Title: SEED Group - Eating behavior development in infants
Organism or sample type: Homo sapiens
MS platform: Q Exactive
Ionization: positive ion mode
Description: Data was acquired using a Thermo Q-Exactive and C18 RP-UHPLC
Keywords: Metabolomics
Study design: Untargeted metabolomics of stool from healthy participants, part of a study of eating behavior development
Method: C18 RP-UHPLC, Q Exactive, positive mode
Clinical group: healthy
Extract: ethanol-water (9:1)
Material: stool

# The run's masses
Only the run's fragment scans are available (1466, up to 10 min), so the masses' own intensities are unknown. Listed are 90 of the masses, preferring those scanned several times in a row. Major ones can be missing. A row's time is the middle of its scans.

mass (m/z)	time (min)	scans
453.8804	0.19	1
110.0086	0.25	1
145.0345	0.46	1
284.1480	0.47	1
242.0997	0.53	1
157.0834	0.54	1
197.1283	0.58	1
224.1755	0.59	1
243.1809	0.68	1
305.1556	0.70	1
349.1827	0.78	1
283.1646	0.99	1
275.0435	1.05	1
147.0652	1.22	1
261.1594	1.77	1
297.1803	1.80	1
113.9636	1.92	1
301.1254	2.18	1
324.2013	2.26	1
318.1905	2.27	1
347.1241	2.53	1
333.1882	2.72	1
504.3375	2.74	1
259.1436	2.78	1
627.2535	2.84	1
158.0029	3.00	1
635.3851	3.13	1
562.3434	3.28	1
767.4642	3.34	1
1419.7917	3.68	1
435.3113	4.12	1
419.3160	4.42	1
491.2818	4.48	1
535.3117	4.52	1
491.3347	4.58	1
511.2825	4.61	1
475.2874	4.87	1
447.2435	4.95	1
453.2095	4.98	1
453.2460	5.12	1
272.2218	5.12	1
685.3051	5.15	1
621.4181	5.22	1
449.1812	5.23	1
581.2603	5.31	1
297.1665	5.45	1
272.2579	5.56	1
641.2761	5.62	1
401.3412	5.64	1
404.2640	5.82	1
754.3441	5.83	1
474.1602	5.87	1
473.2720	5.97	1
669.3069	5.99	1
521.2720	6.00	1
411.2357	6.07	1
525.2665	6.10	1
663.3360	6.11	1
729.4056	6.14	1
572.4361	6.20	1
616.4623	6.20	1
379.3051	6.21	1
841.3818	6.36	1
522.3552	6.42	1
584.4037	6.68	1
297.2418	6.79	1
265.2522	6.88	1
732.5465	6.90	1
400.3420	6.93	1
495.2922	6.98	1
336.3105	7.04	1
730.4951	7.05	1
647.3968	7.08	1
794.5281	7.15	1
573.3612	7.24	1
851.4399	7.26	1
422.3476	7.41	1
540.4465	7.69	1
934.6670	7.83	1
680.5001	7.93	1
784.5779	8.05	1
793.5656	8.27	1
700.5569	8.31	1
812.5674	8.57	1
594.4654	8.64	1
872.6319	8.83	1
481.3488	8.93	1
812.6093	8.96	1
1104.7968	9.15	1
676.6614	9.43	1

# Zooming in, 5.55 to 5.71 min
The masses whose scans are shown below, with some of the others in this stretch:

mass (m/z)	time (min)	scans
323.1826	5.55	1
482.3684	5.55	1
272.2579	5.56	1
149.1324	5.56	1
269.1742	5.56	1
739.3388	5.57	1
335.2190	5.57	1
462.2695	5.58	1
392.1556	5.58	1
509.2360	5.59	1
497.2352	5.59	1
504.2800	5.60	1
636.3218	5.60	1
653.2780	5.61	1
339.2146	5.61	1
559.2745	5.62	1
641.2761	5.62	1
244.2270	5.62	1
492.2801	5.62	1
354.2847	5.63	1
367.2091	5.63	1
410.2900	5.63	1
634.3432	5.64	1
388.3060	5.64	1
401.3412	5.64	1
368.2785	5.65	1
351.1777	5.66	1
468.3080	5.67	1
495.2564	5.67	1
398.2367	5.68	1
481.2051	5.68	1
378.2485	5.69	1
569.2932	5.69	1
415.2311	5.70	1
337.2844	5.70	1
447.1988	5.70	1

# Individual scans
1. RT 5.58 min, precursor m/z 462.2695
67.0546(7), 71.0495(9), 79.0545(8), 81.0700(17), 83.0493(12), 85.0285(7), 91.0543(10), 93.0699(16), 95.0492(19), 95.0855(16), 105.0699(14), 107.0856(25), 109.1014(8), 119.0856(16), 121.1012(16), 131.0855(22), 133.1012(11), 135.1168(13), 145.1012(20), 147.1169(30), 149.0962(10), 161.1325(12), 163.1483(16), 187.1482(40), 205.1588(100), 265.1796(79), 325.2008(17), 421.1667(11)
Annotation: Ion C22H40NO9+, likely [M+NH4]+ of C22H36O9; structure open. Confidence 0.99. Likely class: Carboxylic acids and derivatives.
Annotated peaks:
67.0546 = C5H7+
71.0495 = C4H7O+
79.0545 = C6H7+
81.0700 = C6H9+
83.0493 = C5H7O+
85.0285 = C4H5O2+
91.0543 = C7H7+
93.0699 = C7H9+
95.0492 = C6H7O+
95.0855 = C7H11+
105.0699 = C8H9+
107.0856 = C8H11+
109.1014 = C8H13+
119.0856 = C9H11+
121.1012 = C9H13+
131.0855 = C10H11+
135.1168 = C10H15+
145.1012 = C11H13+
147.1169 = C11H15+
149.0962 = C10H13O+
161.1325 = C12H17+
163.1483 = C12H19+
187.1482 = C14H19+
205.1588 = C14H21O+
265.1796 = C16H25O3+
325.2008 = C18H29O5+

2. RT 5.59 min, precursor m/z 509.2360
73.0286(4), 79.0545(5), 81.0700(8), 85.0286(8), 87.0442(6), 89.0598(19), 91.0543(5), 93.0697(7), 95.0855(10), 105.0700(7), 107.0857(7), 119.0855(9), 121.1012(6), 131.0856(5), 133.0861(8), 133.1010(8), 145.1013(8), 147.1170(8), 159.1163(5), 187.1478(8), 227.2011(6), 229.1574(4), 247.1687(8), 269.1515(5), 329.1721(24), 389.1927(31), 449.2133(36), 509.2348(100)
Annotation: Ion C24H38NaO10+, likely [M+Na]+ of C24H38O10; structure open. Confidence 0.91.
Annotated peaks:
73.0286 = C3H5O2+
79.0545 = C6H7+
81.0700 = C6H9+
85.0286 = C4H5O2+
87.0442 = C4H7O2+
89.0598 = C4H9O2+
91.0543 = C7H7+
93.0697 = C7H9+
95.0855 = C7H11+
105.0700 = C8H9+
107.0857 = C8H11+
119.0855 = C9H11+
121.1012 = C9H13+
131.0856 = C10H11+
145.1013 = C11H13+
147.1170 = C11H15+
159.1163 = C12H15+
187.1478 = C14H19+
227.2011 = C14H27O2+
229.1574 = C14H22NaO+
247.1687 = C16H23O2+
269.1515 = C16H22NaO2+
329.1721 = C18H26NaO4+
389.1927 = C20H30NaO6+
449.2133 = C22H34NaO8+ (loss of C2H4O2)
509.2348 = precursor

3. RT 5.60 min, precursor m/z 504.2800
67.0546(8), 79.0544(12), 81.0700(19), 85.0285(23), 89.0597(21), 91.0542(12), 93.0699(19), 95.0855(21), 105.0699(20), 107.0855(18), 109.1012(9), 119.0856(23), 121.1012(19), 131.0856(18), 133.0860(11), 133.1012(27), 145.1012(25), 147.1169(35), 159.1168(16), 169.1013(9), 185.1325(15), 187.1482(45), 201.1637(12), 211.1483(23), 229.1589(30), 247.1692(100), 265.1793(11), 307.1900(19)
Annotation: Appears at about the same time as scan 2, and together they fit one molecule, C24H38O10, as [M+Na]+ there and [M+NH4]+ here. So this ion is probably C24H42NO10+.
Annotated peaks:
67.0546 = C5H7+
79.0544 = C6H7+
81.0700 = C6H9+
85.0285 = C4H5O2+
89.0597 = C4H9O2+
91.0542 = C7H7+
93.0699 = C7H9+
95.0855 = C7H11+
105.0699 = C8H9+
107.0855 = C8H11+
109.1012 = C8H13+
119.0856 = C9H11+
121.1012 = C9H13+
131.0856 = C10H11+
145.1012 = C11H13+
147.1169 = C11H15+
159.1168 = C12H15+
169.1013 = C13H13+
185.1325 = C14H17+
187.1482 = C14H19+
201.1637 = C15H21+
211.1483 = C16H19+
229.1589 = C16H21O+
247.1692 = C16H23O2+
265.1793 = C16H25O3+
307.1900 = C18H27O4+

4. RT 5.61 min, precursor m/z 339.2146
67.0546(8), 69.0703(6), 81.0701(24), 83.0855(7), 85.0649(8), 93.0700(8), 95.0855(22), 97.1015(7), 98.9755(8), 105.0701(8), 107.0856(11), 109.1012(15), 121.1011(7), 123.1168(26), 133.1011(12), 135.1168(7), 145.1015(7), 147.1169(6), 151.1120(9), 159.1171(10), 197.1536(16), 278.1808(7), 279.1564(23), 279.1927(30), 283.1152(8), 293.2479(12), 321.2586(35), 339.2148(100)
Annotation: Ion C17H32NaO5+, likely [M+Na]+ of C17H32O5; structure open. Confidence 0.93.
Annotated peaks:
67.0546 = C5H7+
69.0703 = C5H9+
81.0701 = C6H9+
83.0855 = C6H11+
85.0649 = C5H9O+
93.0700 = C7H9+
95.0855 = C7H11+
97.1015 = C7H13+
105.0701 = C8H9+
107.0856 = C8H11+
109.1012 = C8H13+
121.1011 = C9H13+
123.1168 = C9H15+
135.1168 = C10H15+
145.1015 = C11H13+
147.1169 = C11H15+
151.1120 = C10H15O+
159.1171 = C12H15+
197.1536 = C12H21O2+
279.1564 = C14H24NaO4+ (loss of C3H8O)
279.1927 = C15H28NaO3+ (loss of C2H4O2)
339.2148 = precursor

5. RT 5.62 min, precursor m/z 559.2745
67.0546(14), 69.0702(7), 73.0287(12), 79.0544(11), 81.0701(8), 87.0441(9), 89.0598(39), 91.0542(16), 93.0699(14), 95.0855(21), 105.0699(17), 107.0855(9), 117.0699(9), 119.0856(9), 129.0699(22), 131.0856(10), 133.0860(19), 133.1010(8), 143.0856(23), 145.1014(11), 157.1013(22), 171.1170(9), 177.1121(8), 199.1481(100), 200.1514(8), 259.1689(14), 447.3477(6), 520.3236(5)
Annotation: Ion formula probably C27H43O12+. Confidence 0.70.
Annotated peaks:
67.0546 = C5H7+
69.0702 = C5H9+
73.0287 = C3H5O2+
79.0544 = C6H7+
81.0701 = C6H9+
87.0441 = C4H7O2+
89.0598 = C4H9O2+
91.0542 = C7H7+
93.0699 = C7H9+
95.0855 = C7H11+
105.0699 = C8H9+
107.0855 = C8H11+
117.0699 = C9H9+
119.0856 = C9H11+
129.0699 = C10H9+
131.0856 = C10H11+
143.0856 = C11H11+
145.1014 = C11H13+
157.1013 = C12H13+
171.1170 = C13H15+
177.1121 = C8H17O4+
199.1481 = C15H19+
259.1689 = C17H23O2+

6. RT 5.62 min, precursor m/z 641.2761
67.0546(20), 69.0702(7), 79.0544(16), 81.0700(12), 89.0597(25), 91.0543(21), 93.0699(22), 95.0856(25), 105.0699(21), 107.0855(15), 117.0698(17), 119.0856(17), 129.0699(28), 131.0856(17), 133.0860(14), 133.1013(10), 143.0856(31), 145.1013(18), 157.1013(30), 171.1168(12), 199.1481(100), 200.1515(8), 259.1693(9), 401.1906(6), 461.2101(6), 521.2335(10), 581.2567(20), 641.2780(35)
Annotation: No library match. Formula candidates: C26H45N2O16+ 0.60; C38H41O9+ 0.09. Under C26H45N2O16+: assigned ions: 581.2567 C24H41N2O14+, 521.2335 C22H37N2O12+, 401.1906 C18H29N2O8+, 259.1693 C17H23O2+, 199.1481 C15H19+, 171.1168 C13H15+, 157.1013 C12H13+, 145.1013 C11H13+, 143.0856 C11H11+, 131.0856 C10H11+, 129.0699 C10H9+, 119.0856 C9H11+, 117.0698 C9H9+, 107.0855 C8H11+, 105.0699 C8H9+, 95.0856 C7H11+, 93.0699 C7H9+, 91.0543 C7H7+, 89.0597 C4H9O2+, 81.0700 C6H9+, 79.0544 C6H7+, 69.0702 C5H9+, 67.0546 C5H7+. Losses from the precursor: C2H4O2 to 581.2567.

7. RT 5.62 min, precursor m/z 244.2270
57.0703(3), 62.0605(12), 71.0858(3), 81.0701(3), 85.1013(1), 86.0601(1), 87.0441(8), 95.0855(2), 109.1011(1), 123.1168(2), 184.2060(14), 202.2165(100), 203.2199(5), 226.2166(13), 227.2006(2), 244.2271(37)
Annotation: Ion C14H30NO2+, likely [M+H]+ of C14H29NO2; structure open. Confidence 0.99.
Annotated peaks:
62.0605 = C2H8NO+
87.0441 = C4H7O2+
184.2060 = C12H26N+ (loss of C2H4O2)
202.2165 = C12H28NO+ (loss of C2H2O)
226.2166 = C14H28NO+ (loss of H2O)
244.2271 = precursor
Possible structures for C14H29NO2 [M+H]+ (probability):
CCCCCCCCCCN(CCO)C(C)=O (in silico) (21%)
something else (79%)

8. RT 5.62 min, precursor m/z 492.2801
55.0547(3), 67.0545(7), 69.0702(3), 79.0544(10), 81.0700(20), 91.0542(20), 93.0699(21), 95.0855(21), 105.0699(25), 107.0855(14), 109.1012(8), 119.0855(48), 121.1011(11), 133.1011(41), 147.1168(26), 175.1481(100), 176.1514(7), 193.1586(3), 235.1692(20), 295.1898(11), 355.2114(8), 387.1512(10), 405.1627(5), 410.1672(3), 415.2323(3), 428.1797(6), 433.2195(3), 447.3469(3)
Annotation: Ion C23H42NO10+, likely [M+NH4]+ of C23H38O10; structure open. Confidence 0.97.
Annotated peaks:
67.0545 = C5H7+
79.0544 = C6H7+
81.0700 = C6H9+
91.0542 = C7H7+
93.0699 = C7H9+
95.0855 = C7H11+
105.0699 = C8H9+
107.0855 = C8H11+
109.1012 = C8H13+
119.0855 = C9H11+
121.1011 = C9H13+
147.1168 = C11H15+
175.1481 = C13H19+
235.1692 = C15H23O2+
295.1898 = C17H27O4+
355.2114 = C19H31O6+

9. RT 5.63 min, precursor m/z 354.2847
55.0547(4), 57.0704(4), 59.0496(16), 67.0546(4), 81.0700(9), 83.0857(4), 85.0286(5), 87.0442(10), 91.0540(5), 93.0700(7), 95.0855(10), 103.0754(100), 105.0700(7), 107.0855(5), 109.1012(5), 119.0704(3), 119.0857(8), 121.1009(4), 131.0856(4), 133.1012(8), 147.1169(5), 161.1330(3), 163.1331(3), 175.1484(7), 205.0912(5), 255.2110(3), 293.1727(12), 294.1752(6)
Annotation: Tentatively CCCCOCCOCCOCOCCOCCOCCCC (C17H36O6, [M+NH4]+). Confidence 0.51.
Annotated peaks:
57.0704 = C4H9+
59.0496 = C3H7O+
67.0546 = C5H7+
81.0700 = C6H9+
85.0286 = C4H5O2+
87.0442 = C4H7O2+
91.0540 = C7H7+
93.0700 = C7H9+
95.0855 = C7H11+
103.0754 = C5H11O2+
105.0700 = C8H9+
107.0855 = C8H11+
109.1012 = C8H13+
119.0857 = C9H11+
147.1169 = C11H15+
175.1484 = C13H19+
Possible structures for C17H36O6 [M+NH4]+ (probability):
CCCCOCCOCCOCOCCOCCOCCCC (51%)
CC(C)COCCOCCOCOCCOCCOCC(C)C (6%)
something else (43%)

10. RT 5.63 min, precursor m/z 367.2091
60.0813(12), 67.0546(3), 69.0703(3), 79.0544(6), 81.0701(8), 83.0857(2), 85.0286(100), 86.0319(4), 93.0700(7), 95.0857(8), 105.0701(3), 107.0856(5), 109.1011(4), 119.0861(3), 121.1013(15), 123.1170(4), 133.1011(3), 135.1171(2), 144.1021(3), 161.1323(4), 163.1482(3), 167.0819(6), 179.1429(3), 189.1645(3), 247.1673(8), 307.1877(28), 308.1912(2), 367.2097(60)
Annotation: Ion C18H32NaO6+, likely [M+Na]+ of C18H32O6; structure open. This scan alone may not settle the call. Confidence 0.88.
Annotated peaks:
79.0544 = C6H7+
81.0701 = C6H9+
85.0286 = C4H5O2+
93.0700 = C7H9+
95.0857 = C7H11+
107.0856 = C8H11+
109.1011 = C8H13+
121.1013 = C9H13+
161.1323 = C12H17+
247.1673 = C14H24NaO2+
307.1877 = C16H28NaO4+ (loss of C2H4O2)
367.2097 = precursor

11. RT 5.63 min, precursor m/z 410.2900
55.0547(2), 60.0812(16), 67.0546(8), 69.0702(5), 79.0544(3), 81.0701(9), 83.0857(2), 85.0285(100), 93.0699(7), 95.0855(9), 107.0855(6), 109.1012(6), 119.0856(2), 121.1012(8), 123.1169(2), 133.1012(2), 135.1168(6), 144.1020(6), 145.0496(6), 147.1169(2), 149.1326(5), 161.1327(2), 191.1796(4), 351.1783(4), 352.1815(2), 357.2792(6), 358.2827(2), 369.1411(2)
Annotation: acylcarnitine; CAR 16:3;O; C23H39NO5; [M+H]+.
Annotated peaks:
60.0812 = C3H10N+
67.0546 = C5H7+
69.0702 = C5H9+
81.0701 = C6H9+
85.0285 = C4H5O2+
93.0699 = C7H9+
95.0855 = C7H11+
107.0855 = C8H11+
109.1012 = C8H13+
121.1012 = C9H13+
135.1168 = C10H15+
144.1020 = C7H14NO2+
145.0496 = C6H9O4+
149.1326 = C11H17+
191.1796 = C14H23+

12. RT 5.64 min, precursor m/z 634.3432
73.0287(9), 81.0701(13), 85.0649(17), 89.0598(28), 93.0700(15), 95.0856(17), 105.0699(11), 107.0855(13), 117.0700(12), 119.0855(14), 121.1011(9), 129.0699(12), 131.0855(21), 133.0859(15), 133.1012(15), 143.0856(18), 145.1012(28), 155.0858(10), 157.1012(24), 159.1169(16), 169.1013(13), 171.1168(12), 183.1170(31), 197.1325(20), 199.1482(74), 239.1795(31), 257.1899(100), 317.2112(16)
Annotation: Ion C30H52NO13+, likely [M+NH4]+ of C30H48O13; structure open. Confidence 0.98.
Annotated peaks:
73.0287 = C3H5O2+
81.0701 = C6H9+
85.0649 = C5H9O+
89.0598 = C4H9O2+
93.0700 = C7H9+
95.0856 = C7H11+
105.0699 = C8H9+
107.0855 = C8H11+
117.0700 = C9H9+
119.0855 = C9H11+
121.1011 = C9H13+
129.0699 = C10H9+
131.0855 = C10H11+
143.0856 = C11H11+
145.1012 = C11H13+
155.0858 = C12H11+
157.1012 = C12H13+
159.1169 = C12H15+
169.1013 = C13H13+
171.1168 = C13H15+
183.1170 = C14H15+
197.1325 = C15H17+
199.1482 = C15H19+
239.1795 = C18H23+
257.1899 = C18H25O+
317.2112 = C20H29O3+

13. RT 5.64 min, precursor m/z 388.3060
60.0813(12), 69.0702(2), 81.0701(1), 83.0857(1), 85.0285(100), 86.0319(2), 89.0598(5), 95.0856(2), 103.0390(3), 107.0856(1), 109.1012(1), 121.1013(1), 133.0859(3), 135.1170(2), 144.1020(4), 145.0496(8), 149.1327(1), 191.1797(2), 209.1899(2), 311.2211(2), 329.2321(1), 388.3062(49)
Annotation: Level 3: CAR 14:0;O | C21H41NO5 | [M+H]+.
Annotated peaks:
60.0813 = C3H10N+
85.0285 = C4H5O2+
144.1020 = C7H14NO2+
145.0496 = C6H9O4+
388.3062 = precursor

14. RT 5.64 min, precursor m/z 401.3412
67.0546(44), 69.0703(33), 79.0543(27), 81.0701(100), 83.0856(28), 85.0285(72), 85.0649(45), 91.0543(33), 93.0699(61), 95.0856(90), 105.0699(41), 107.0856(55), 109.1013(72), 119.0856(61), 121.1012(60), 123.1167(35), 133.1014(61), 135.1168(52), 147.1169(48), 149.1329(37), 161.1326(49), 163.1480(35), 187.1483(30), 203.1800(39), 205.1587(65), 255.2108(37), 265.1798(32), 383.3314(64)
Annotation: Composition C27H45O2+; not identified further. Confidence 0.99.
Annotated peaks:
67.0546 = C5H7+
69.0703 = C5H9+
79.0543 = C6H7+
81.0701 = C6H9+
83.0856 = C6H11+
85.0285 = C4H5O2+
85.0649 = C5H9O+
91.0543 = C7H7+
93.0699 = C7H9+
95.0856 = C7H11+
105.0699 = C8H9+
107.0856 = C8H11+
109.1013 = C8H13+
119.0856 = C9H11+
121.1012 = C9H13+
123.1167 = C9H15+
135.1168 = C10H15+
147.1169 = C11H15+
149.1329 = C11H17+
161.1326 = C12H17+
163.1480 = C12H19+
187.1483 = C14H19+
203.1800 = C15H23+
205.1587 = C14H21O+
255.2108 = C19H27+
383.3314 = C27H43O+ (loss of H2O)
Possible structures for C27H44O2 [M+H]+ (probability):
CC(CO)CC=C1CC2C(C)(CC3C4CCC5CCCCC5(C)C4CCC32C)O1 (4%)
Calcidiol, C=C1CCC(O)CC1=CC=C1CCCC2(C)C1CCC2C(C)CCCC(C)(C)O (3%)
C=C1CCC(O)CC1=CC=C1CCCC2(C)C1CCC2C(C)CCCC(C)CO (3%)
something else (90%)

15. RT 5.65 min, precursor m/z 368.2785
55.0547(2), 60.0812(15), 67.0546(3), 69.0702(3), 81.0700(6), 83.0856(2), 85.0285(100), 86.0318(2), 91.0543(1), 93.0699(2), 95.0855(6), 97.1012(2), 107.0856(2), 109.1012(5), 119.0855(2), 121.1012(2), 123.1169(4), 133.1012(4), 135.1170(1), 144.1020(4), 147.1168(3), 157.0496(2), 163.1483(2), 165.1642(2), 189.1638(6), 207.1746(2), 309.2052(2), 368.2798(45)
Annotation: Fragments are those of a acylcarnitine. Mass fits CAR 14:2, C21H37NO4, as [M+H]+. Double-bond position and branching are not determined.
Annotated peaks:
60.0812 = C3H10N+
81.0700 = C6H9+
85.0285 = C4H5O2+
95.0855 = C7H11+
109.1012 = C8H13+
144.1020 = C7H14NO2+
189.1638 = C14H21+
368.2798 = precursor

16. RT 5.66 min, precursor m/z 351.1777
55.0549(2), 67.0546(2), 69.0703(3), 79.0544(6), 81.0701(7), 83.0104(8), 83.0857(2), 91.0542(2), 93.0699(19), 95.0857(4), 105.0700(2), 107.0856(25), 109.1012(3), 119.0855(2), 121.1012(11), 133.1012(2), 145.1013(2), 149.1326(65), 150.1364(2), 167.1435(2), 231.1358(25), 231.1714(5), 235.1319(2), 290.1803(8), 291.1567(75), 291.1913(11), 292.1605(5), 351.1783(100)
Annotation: Ion C17H28NaO6+, likely [M+Na]+ of C17H28O6; structure open. Confidence 0.98.
Annotated peaks:
69.0703 = C5H9+
79.0544 = C6H7+
81.0701 = C6H9+
83.0104 = C2H4NaO2+
93.0699 = C7H9+
95.0857 = C7H11+
107.0856 = C8H11+
109.1012 = C8H13+
121.1012 = C9H13+
149.1326 = C11H17+
231.1358 = C13H20NaO2+
231.1714 = C14H24NaO+
291.1567 = C15H24NaO4+ (loss of C2H4O2)
351.1783 = precursor

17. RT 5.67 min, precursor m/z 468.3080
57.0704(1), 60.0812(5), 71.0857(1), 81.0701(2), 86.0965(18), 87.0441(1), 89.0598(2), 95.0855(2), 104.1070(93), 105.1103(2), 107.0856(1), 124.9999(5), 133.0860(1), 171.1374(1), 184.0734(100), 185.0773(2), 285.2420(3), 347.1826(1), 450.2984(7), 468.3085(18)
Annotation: lysophosphatidylcholine; LPC 14:0; C22H46NO7P; [M+H]+.
Annotated peaks:
60.0812 = C3H10N+
86.0965 = C5H12N+
104.1070 = C5H14NO+
124.9999 = C2H6O4P+
184.0734 = C5H15NO4P+
450.2984 = C22H45NO6P+ (loss of H2O)
468.3085 = precursor

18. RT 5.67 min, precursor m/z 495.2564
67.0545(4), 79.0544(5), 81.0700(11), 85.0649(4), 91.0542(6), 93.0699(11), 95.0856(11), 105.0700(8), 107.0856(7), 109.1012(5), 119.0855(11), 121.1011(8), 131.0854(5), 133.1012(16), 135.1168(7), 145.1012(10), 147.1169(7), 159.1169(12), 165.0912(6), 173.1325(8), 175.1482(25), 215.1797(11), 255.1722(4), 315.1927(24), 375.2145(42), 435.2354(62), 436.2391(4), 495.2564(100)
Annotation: Ion C24H40NaO9+, likely [M+Na]+ of C24H40O9; structure open. Confidence 0.79.
Annotated peaks:
67.0545 = C5H7+
79.0544 = C6H7+
81.0700 = C6H9+
85.0649 = C5H9O+
91.0542 = C7H7+
93.0699 = C7H9+
95.0856 = C7H11+
105.0700 = C8H9+
107.0856 = C8H11+
109.1012 = C8H13+
119.0855 = C9H11+
121.1011 = C9H13+
131.0854 = C10H11+
135.1168 = C10H15+
145.1012 = C11H13+
147.1169 = C11H15+
159.1169 = C12H15+
165.0912 = C10H13O2+
173.1325 = C13H17+
175.1482 = C13H19+
215.1797 = C16H23+
255.1722 = C16H24NaO+
315.1927 = C18H28NaO3+
375.2145 = C20H32NaO5+
435.2354 = C22H36NaO7+ (loss of C2H4O2)
495.2564 = precursor

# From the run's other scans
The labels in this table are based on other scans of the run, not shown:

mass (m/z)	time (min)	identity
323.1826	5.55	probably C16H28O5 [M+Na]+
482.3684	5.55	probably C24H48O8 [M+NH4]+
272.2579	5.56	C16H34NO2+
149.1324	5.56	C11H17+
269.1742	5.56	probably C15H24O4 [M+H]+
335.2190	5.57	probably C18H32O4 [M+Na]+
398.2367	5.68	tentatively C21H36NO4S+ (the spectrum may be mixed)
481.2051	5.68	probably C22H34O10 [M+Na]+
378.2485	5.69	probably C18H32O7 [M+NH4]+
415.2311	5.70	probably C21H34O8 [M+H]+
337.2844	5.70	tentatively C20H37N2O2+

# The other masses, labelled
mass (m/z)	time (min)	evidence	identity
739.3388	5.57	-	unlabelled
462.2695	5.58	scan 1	probably C22H36O9 [M+NH4]+
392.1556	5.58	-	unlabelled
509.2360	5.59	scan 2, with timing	probably [M+Na]+ of the molecule that gives 504.2800 (C24H38O10)
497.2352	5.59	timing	probably [M+Na]+ of the molecule that gives 492.2801 (C23H38O10)
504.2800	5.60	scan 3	probably C24H38O10 [M+NH4]+
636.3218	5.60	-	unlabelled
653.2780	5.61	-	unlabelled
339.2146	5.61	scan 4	probably C17H32O5 [M+Na]+
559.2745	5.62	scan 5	tentatively C27H43O12+
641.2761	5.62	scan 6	unlabelled
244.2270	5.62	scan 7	probably C14H29NO2 [M+H]+
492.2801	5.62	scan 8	probably C23H38O10 [M+NH4]+
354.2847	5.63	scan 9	tentatively CCCCOCCOCCOCOCCOCCOCCCC, C17H36O6 [M+NH4]+, usually a lab contaminant
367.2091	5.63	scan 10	probably C18H32O6 [M+Na]+
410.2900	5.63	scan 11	CAR 16:3;O, C23H39NO5 [M+H]+
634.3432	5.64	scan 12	probably C30H48O13 [M+NH4]+
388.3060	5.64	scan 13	CAR 14:0;O, C21H41NO5 [M+H]+
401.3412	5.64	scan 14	C27H45O2+
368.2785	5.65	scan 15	CAR 14:2, C21H37NO4 [M+H]+
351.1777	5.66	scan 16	probably C17H28O6 [M+Na]+
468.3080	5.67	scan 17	LPC 14:0, C22H46NO7P [M+H]+
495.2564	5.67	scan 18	probably C24H40O9 [M+Na]+
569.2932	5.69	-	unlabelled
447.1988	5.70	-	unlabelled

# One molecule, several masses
- At 5.60 min, 2 masses probably come from one molecule, C24H38O10: 504.2800 [M+NH4]+ and 509.2360 [M+Na]+.
- At 5.62 min, 2 masses probably come from one molecule, C23H38O10: 492.2801 [M+NH4]+ and 497.2352 [M+Na]+.